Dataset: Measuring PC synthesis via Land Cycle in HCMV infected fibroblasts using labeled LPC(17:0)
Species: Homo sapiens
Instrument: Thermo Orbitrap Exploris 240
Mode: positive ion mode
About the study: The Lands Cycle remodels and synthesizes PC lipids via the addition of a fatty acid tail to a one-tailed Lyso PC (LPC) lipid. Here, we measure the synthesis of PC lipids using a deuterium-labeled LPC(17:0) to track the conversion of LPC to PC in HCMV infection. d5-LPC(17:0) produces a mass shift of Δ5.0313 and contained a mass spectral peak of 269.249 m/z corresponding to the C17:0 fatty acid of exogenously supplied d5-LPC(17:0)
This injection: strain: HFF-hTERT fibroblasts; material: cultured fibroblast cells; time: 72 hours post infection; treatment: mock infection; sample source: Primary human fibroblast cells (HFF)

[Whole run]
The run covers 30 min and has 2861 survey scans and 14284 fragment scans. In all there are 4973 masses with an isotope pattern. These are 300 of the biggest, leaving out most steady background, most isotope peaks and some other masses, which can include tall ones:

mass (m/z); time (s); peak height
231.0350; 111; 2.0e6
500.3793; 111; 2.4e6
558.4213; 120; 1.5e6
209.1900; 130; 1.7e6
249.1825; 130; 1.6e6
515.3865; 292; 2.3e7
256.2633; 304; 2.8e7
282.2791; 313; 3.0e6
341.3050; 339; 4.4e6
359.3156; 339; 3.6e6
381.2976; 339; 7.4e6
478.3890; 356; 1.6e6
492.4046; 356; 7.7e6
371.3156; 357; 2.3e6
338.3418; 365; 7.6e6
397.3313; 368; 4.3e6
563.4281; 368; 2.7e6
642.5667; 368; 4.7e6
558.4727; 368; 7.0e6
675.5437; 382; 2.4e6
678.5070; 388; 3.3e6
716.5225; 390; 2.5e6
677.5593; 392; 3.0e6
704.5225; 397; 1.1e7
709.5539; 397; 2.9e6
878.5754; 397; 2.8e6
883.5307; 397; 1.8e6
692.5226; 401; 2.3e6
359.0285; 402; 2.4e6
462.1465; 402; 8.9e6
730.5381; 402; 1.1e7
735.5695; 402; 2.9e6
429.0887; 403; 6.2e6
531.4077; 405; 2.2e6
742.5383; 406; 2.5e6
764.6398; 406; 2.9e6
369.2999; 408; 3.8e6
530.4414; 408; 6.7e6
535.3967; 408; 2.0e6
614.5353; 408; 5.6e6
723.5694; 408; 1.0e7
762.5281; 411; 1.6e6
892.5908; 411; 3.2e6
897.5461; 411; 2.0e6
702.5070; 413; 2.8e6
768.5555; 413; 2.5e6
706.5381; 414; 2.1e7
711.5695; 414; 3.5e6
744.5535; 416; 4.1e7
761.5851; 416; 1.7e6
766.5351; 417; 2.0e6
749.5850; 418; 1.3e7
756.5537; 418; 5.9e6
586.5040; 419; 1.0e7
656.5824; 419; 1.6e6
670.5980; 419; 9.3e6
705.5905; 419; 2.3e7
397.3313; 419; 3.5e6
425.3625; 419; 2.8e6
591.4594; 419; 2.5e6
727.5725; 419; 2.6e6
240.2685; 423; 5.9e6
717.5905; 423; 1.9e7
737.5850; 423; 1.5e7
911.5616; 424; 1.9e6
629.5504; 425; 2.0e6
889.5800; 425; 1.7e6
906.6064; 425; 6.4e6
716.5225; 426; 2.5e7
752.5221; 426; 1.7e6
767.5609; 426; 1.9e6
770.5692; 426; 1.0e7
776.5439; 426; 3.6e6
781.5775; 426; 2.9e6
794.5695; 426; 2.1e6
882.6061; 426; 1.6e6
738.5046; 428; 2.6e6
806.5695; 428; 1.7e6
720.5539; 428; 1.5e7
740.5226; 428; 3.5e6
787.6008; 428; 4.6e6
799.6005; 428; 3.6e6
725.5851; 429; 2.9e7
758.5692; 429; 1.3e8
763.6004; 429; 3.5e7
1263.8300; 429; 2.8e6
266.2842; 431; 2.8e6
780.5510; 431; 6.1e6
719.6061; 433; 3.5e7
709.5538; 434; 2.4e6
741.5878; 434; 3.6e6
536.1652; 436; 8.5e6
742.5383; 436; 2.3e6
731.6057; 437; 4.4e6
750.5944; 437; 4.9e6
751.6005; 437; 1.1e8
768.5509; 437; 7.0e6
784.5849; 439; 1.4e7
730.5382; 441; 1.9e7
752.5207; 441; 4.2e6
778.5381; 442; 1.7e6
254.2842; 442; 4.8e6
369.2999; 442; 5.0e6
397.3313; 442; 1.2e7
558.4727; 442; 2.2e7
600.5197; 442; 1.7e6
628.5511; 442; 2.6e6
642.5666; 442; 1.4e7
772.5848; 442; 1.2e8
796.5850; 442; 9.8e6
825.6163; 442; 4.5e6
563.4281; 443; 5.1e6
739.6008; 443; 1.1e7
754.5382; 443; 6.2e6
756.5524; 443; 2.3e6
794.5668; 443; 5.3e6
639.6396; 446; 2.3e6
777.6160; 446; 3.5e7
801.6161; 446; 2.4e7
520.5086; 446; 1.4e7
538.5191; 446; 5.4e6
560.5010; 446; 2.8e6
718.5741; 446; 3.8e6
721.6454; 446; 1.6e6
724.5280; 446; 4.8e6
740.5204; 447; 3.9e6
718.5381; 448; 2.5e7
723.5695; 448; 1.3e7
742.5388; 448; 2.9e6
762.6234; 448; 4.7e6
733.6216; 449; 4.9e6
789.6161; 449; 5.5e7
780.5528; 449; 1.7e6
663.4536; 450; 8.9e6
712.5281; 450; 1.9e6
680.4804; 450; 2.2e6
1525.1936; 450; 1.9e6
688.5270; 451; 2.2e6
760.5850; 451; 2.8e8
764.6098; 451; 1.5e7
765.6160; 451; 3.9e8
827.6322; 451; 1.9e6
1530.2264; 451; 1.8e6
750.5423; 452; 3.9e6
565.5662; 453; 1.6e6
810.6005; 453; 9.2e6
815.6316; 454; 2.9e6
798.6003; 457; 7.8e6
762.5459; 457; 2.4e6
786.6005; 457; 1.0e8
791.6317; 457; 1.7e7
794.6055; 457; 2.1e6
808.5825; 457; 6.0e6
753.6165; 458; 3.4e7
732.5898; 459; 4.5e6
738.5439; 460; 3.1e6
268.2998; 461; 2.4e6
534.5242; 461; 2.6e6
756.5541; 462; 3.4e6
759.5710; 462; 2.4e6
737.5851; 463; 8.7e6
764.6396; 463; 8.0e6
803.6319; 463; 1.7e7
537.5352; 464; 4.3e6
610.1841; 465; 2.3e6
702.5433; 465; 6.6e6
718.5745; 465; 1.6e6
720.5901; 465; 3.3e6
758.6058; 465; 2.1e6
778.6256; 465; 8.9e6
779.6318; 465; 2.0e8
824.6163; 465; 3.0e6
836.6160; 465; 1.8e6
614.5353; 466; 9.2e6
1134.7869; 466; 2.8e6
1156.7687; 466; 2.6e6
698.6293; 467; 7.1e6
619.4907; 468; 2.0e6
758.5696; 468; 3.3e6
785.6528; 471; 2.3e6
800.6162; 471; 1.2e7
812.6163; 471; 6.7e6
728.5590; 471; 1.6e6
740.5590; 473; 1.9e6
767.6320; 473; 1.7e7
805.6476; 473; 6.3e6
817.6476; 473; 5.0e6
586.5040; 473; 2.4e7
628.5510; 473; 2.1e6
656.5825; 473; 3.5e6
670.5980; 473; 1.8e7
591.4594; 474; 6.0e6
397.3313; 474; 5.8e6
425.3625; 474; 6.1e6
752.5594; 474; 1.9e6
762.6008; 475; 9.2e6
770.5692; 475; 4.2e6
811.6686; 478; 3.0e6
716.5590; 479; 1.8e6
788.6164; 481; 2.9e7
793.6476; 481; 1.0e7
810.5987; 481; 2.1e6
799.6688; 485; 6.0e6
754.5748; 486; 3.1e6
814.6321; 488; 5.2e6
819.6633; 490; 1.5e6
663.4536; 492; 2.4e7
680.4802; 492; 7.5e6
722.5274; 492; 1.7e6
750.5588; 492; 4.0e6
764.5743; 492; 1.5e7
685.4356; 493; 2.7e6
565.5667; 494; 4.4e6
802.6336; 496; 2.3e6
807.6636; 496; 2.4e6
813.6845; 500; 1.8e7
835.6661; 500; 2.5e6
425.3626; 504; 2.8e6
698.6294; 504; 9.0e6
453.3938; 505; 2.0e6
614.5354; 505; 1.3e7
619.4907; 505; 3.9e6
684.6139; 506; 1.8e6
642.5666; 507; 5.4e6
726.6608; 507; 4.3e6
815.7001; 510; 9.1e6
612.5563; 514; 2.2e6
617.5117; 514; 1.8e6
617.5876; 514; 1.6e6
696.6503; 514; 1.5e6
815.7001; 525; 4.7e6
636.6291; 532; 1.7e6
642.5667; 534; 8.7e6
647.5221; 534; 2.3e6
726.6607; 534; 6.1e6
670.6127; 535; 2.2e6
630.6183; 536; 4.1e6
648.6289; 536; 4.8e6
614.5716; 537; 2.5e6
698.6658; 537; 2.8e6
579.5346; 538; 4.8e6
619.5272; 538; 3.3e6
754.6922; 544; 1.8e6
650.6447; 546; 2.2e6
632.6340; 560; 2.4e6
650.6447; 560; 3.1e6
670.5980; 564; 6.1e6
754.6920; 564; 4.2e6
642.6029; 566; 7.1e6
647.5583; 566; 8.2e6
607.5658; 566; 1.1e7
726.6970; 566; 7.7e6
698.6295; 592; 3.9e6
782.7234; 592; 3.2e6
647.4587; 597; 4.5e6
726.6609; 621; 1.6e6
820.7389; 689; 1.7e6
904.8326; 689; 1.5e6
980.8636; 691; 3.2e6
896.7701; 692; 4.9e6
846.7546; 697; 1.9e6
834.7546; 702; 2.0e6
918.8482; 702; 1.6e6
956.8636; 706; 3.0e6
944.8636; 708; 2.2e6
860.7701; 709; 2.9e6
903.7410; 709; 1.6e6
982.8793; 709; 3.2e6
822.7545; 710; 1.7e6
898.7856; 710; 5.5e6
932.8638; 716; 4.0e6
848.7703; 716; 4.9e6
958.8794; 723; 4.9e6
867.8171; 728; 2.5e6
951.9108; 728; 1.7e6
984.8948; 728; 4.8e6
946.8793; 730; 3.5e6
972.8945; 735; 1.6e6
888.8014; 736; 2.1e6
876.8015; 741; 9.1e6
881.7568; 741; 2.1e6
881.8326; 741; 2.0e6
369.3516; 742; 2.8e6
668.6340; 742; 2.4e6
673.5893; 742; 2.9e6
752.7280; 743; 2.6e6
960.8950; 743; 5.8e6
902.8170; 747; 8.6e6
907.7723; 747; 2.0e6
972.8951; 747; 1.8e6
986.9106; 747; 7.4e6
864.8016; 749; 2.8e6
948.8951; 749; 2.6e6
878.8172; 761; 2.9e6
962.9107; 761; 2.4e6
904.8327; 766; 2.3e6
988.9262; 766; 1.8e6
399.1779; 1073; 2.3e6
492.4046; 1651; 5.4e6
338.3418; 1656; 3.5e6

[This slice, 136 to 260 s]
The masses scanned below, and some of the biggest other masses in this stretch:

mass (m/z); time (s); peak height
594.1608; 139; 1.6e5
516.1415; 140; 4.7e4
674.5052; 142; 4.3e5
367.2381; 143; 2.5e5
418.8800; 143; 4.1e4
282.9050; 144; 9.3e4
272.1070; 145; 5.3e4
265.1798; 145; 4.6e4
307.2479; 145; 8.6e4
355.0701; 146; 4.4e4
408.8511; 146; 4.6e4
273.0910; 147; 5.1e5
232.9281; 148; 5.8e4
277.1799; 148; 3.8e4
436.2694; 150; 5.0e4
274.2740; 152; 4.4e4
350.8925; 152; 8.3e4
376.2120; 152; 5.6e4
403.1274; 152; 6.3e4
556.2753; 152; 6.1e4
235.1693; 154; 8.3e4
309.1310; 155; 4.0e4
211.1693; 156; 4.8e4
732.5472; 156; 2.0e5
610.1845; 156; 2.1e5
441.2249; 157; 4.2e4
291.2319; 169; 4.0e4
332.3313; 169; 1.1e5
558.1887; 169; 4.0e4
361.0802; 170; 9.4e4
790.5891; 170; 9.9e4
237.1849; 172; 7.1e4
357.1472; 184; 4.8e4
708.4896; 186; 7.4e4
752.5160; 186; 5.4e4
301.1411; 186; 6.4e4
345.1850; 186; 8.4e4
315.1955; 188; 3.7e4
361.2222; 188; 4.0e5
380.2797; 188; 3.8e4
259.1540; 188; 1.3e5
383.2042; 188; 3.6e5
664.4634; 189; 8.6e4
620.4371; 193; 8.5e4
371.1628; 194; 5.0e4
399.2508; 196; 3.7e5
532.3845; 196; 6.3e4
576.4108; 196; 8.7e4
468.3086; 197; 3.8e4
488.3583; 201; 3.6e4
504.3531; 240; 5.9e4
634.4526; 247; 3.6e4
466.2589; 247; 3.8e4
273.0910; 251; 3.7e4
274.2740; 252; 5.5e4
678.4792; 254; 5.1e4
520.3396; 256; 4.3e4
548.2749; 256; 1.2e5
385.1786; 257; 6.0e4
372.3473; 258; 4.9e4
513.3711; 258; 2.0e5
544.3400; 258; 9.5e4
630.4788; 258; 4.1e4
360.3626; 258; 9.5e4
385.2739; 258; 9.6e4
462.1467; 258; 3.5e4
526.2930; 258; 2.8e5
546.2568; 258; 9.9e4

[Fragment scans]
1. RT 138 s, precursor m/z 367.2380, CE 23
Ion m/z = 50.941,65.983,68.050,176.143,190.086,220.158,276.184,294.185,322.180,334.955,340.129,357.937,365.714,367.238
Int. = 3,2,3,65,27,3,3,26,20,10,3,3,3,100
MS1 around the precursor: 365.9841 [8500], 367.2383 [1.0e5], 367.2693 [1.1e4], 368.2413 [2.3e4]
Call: Neutral losses: C2H7N (dimethylamine or ethylamine) to 322.180. C23H30N2O2, seen as [M+H]+. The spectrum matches 2-Benzyl-2-dimethylamino-1-(4-morpholinophenyl)-1-butanone, CCC(Cc1ccccc1)(C(=O)c1ccc(N2CCOCC2)cc1)N(C)C (MSI level 2).

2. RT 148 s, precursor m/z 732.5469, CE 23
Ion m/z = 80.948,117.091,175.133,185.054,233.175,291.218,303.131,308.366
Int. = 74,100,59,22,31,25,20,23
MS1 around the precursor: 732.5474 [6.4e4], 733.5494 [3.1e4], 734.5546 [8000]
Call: Assigned ions: 233.175 C12H25O4+, 175.133 C9H19O3+, 117.091 C6H13O2+. Composition C36H78NO13+; not identified further. Confidence 0.96. Likely class: Organooxygen compounds.

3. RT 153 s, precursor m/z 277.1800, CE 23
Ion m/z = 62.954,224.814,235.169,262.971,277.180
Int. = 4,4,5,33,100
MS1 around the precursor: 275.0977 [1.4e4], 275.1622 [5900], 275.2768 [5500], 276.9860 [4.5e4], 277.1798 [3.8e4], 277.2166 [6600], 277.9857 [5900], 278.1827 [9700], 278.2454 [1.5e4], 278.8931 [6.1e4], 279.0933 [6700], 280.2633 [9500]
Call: Best ion formula, uncertain: C17H25O3+. A better scan would help confirm this. The spectrum may be mixed.

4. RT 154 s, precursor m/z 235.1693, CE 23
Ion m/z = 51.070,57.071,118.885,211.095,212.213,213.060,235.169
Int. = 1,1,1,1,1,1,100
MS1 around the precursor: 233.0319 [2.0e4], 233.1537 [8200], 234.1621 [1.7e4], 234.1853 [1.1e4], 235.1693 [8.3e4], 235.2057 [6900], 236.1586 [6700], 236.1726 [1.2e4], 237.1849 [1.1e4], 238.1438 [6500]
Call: Best ion formula, uncertain: C15H23O2+. A better scan would help confirm this.

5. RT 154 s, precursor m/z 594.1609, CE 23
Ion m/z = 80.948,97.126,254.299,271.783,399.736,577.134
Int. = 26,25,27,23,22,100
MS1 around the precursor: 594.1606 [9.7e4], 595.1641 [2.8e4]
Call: Best ion formula, uncertain: C30H28NO12+. A better scan would help confirm this. Some main peaks are unassigned, so the spectrum may be mixed.

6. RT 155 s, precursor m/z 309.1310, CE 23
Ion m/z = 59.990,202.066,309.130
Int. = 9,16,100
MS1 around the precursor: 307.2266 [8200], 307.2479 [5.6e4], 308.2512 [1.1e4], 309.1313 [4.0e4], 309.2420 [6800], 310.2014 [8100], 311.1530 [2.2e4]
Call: Best ion formula, uncertain: C14H22NaO6+. Another ion of the same compound would help confirm this.

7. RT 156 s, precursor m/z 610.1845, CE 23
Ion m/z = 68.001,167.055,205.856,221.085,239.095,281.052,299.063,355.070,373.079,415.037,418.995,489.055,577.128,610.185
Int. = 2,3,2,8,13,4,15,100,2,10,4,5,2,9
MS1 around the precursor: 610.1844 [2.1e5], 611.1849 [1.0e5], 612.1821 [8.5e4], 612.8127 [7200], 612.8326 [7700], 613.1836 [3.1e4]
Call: Reads as siloxane background ion. Confidence 0.95.

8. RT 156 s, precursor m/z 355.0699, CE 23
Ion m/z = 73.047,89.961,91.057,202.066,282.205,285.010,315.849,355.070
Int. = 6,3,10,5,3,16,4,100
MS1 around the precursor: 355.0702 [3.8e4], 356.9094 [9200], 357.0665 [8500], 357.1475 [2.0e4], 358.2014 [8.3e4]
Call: Reads as siloxane background ion. Confidence 0.95.

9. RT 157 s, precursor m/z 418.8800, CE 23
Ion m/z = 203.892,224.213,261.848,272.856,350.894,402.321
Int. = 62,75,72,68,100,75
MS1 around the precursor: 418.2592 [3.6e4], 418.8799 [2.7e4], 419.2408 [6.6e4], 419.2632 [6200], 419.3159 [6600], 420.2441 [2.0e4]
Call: Reads as inorganic or metal-containing ion. Confidence 0.65. The spectrum may be mixed.

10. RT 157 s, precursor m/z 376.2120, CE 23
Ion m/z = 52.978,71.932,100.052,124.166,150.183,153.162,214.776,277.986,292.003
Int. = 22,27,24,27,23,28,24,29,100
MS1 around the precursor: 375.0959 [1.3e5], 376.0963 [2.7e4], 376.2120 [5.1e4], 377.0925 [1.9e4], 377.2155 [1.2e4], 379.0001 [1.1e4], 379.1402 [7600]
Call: Best ion formula, uncertain: C21H30NO5+. Another ion of the same compound would help confirm this. Some main peaks are unassigned, so the spectrum may be mixed.

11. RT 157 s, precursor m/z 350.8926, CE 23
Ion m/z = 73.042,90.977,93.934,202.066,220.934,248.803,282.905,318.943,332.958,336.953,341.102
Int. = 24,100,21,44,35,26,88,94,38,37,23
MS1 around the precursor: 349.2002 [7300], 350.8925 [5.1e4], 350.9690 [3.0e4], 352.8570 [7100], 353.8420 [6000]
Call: Reads as inorganic or metal-containing ion. Confidence 0.80.

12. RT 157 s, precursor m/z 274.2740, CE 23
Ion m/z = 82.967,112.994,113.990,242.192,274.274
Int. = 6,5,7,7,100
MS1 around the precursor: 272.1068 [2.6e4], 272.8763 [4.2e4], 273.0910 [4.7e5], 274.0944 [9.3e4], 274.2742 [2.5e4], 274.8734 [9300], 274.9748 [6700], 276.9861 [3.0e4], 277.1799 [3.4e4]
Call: Best ion formula, uncertain: C16H36NO2+. The spectrum may be mixed.

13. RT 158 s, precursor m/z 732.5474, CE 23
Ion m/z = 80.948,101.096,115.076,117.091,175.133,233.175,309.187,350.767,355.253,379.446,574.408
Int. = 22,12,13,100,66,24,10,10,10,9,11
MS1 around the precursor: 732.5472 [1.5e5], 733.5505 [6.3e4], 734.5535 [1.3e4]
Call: Assigned product ions: 175.133 C9H19O3+, 117.091 C6H13O2+. [M+NH4]+ of C36H74O13, probably PPG (12), CC(O)COC(C)COC(C)COC(C)COC(C)COC(C)COC(C)COC(C)COC(C)COC(C)COC(C)COC(C)CO. Confidence 0.86. Likely class: Organooxygen compounds.
Possible structures for C36H74O13 [M+NH4]+ (probability): 0.86 PPG (12), CC(O)COC(C)COC(C)COC(C)COC(C)COC(C)COC(C)COC(C)COC(C)COC(C)COC(C)COC(C)CO | 0.14 not listed

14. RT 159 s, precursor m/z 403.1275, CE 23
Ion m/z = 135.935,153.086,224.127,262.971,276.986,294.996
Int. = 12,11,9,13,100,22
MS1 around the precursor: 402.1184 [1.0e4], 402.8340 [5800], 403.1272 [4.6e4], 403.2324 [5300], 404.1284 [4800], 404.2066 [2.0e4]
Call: Reads as metal adduct ion. Confidence 0.58.

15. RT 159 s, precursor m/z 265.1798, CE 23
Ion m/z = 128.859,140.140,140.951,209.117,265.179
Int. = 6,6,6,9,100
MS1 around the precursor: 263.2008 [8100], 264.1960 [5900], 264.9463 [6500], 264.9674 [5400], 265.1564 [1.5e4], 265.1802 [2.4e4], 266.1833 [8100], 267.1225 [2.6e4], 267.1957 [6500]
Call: Best ion formula, uncertain: C16H25O3+. The spectrum may be mixed.

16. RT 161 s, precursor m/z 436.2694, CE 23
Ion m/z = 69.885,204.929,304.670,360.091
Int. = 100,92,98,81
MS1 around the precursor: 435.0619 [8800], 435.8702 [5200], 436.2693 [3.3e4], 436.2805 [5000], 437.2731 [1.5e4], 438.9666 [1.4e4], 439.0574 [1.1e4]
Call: Best ion formula, uncertain: C24H38NO6+. Some main peaks are unassigned, so the spectrum may be mixed.

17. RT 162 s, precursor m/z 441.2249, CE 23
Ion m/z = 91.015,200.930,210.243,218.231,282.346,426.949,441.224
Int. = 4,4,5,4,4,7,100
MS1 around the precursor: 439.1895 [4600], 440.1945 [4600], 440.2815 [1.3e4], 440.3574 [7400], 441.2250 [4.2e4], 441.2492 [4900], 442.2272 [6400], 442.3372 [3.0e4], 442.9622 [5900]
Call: Best ion formula, uncertain: C24H34NaO6+. A better scan would help confirm this.

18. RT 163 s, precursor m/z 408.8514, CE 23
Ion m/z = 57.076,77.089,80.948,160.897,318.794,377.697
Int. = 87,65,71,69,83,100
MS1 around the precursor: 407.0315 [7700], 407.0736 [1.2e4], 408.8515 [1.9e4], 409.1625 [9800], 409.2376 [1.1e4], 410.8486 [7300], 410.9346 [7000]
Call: Reads as inorganic or metal-containing ion. Confidence 0.65. The spectrum may be mixed.

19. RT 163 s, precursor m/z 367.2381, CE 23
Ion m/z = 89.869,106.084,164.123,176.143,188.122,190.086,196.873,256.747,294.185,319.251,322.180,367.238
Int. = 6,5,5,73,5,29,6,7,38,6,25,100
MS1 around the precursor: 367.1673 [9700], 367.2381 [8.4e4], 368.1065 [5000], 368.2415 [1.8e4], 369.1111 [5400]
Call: Fragments: 294.185 C20H24NO+, 176.143 C12H18N+. [M+H]+ of C23H30N2O2: 2-Benzyl-2-dimethylamino-1-(4-morpholinophenyl)-1-butanone, CCC(Cc1ccccc1)(C(=O)c1ccc(N2CCOCC2)cc1)N(C)C. Confidence 0.91. Likely class: Oxazinanes.
Possible structures for C23H30N2O2 [M+H]+ (probability): 0.91 2-Benzyl-2-dimethylamino-1-(4-morpholinophenyl)-1-butanone, CCC(Cc1ccccc1)(C(=O)c1ccc(N2CCOCC2)cc1)N(C)C | 0.09 not listed

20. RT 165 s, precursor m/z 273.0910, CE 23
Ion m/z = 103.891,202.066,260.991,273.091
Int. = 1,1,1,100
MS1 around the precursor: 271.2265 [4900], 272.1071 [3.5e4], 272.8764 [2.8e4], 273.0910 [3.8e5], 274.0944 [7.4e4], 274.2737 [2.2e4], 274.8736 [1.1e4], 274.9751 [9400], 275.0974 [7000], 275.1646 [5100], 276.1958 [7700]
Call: Best ion formula, uncertain: C19H13O2+. A better scan would help confirm this.

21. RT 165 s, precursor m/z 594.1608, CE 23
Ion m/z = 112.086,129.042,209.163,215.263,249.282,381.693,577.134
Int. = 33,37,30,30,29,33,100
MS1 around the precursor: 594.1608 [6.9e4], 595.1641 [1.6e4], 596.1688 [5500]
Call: Best ion formula, uncertain: C30H28NO12+. A better scan would help confirm this. Some main peaks are unassigned, so the spectrum may be mixed.

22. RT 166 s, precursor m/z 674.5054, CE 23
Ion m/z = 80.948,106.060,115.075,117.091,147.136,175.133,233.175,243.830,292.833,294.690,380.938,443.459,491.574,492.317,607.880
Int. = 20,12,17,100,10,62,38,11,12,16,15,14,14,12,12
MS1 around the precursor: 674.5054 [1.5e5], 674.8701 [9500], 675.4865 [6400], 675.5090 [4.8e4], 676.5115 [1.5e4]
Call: [M+NH4]+ of C33H68O12, probably PPG (11), CC(O)COC(C)COC(C)COC(C)COC(C)COC(C)COC(C)COC(C)COC(C)COC(C)COC(C)CO. A better scan would help confirm this. Confidence 0.76.
Possible structures for C33H68O12 [M+NH4]+ (probability): 0.76 PPG (11), CC(O)COC(C)COC(C)COC(C)COC(C)COC(C)COC(C)COC(C)COC(C)COC(C)COC(C)CO | 0.24 not listed

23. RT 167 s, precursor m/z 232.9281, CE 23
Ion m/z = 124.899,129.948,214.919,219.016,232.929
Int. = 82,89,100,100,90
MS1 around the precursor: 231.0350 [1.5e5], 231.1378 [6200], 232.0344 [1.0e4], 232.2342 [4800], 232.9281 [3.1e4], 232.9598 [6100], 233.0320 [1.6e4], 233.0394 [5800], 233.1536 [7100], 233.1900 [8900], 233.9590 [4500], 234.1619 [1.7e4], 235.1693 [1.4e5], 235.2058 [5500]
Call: Reads as inorganic or metal-containing ion. Confidence 0.65. The spectrum may be mixed.

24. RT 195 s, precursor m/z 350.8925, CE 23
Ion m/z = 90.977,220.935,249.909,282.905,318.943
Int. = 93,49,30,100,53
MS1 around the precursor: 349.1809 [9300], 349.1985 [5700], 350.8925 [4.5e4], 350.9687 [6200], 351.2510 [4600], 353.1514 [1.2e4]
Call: Reads as inorganic or metal-containing ion. Confidence 0.65.

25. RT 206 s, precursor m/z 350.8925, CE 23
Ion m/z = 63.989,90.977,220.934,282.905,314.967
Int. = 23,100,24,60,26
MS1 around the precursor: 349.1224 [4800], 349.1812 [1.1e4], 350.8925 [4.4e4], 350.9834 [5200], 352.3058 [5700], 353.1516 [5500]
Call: Reads as inorganic or metal-containing ion. Confidence 0.65.

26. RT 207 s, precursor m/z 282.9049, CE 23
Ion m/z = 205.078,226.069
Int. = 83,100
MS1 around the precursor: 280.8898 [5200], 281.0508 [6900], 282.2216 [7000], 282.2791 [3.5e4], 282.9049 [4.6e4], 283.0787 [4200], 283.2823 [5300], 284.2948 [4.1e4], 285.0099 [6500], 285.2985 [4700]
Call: Best ion formula, uncertain: C8H5KO3PS2+. A better scan would help confirm this. The spectrum may be mixed.

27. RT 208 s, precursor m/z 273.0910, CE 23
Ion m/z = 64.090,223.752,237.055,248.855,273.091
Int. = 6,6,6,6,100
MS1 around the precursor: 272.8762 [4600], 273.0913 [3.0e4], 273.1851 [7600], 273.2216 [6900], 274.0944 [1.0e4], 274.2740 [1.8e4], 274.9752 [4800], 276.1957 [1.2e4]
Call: Best ion formula, uncertain: C19H13O2+. A better scan would help confirm this.

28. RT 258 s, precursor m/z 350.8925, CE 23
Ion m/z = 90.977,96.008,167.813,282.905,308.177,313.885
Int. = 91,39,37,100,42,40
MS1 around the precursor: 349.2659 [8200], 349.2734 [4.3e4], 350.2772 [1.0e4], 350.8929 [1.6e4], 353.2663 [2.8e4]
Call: Reads as inorganic or metal-containing ion. Confidence 0.65.

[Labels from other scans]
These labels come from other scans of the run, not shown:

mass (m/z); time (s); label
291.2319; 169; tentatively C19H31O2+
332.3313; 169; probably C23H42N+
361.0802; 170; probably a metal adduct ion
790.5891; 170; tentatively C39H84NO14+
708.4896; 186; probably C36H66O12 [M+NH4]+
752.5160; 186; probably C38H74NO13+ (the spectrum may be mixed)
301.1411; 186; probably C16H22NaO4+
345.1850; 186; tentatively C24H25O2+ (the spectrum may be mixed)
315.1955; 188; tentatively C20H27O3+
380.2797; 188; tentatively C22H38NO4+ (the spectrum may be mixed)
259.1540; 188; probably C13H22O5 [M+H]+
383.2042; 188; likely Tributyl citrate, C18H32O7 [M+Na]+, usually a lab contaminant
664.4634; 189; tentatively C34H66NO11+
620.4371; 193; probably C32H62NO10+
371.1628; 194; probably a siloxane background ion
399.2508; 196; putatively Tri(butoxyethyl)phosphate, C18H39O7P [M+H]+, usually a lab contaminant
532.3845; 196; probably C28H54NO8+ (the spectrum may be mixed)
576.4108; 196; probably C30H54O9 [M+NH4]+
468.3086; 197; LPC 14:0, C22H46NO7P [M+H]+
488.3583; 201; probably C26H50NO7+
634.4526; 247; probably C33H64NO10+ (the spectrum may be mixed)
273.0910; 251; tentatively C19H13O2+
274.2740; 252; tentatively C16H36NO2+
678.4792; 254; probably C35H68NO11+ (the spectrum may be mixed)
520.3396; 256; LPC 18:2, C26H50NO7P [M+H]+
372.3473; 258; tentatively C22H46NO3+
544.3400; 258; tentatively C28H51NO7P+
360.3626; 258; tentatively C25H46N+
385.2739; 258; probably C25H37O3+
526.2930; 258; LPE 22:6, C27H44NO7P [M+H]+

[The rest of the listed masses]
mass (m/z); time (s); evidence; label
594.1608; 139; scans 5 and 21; tentatively C30H28NO12+ (the spectrum may be mixed)
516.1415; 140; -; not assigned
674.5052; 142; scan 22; likely PPG (11), C33H68O12 [M+NH4]+, usually a lab contaminant
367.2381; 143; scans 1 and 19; putatively 2-Benzyl-2-dimethylamino-1-(4-morpholinophenyl)-1-butanone, C23H30N2O2 [M+H]+, usually a lab contaminant
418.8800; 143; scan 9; probably an inorganic or metal-containing ion
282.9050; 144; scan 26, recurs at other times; tentatively C8H5KO3PS2+ (the spectrum may be mixed) (perhaps background, or a peak's tail)
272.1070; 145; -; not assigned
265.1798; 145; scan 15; tentatively C16H25O3+ (the spectrum may be mixed)
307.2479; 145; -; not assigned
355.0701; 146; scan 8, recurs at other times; probably a siloxane background ion (perhaps background, or a peak's tail)
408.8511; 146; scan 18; probably an inorganic or metal-containing ion
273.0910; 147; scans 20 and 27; tentatively C19H13O2+
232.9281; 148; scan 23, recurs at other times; probably an inorganic or metal-containing ion (perhaps background, or a peak's tail)
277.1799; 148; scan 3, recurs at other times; tentatively C17H25O3+ (the spectrum may be mixed) (perhaps background, or a peak's tail)
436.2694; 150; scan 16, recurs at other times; tentatively C24H38NO6+ (the spectrum may be mixed) (perhaps background, or a peak's tail)
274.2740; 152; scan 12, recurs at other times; tentatively C16H36NO2+ (the spectrum may be mixed) (perhaps background, or a peak's tail)
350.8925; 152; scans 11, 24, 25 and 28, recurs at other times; probably an inorganic or metal-containing ion (perhaps background, or a peak's tail)
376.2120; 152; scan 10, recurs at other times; tentatively C21H30NO5+ (the spectrum may be mixed) (perhaps background, or a peak's tail)
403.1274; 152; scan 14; probably a metal adduct ion
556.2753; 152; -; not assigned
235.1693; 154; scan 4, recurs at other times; tentatively C15H23O2+ (perhaps background, or a peak's tail)
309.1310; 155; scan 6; tentatively C14H22NaO6+
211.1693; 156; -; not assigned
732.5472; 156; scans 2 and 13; likely PPG (12), C36H74O13 [M+NH4]+, usually a lab contaminant
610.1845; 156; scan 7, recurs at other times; probably a siloxane background ion (perhaps background, or a peak's tail)
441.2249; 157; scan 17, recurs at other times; tentatively C24H34NaO6+ (perhaps background, or a peak's tail)
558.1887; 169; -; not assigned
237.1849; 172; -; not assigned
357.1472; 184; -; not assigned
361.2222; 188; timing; probably [M+H]+ of the molecule that gives 383.2042 (likely Tributyl citrate), usually a lab contaminant
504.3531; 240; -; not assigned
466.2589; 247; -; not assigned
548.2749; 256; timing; probably [M+Na]+ of the molecule that gives 526.2930 (LPE 22:6)
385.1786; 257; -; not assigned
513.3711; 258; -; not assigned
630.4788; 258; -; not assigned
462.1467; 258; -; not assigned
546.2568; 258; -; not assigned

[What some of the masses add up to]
- At 188 s, 2 masses probably come from one molecule, likely Tributyl citrate (C18H32O7), usually a lab contaminant: 383.2042 [M+Na]+ and 361.2222 [M+H]+.
- At 258 s, 2 masses probably come from one molecule, LPE 22:6 (C27H44NO7P): 526.2930 [M+H]+ and 548.2749 [M+Na]+.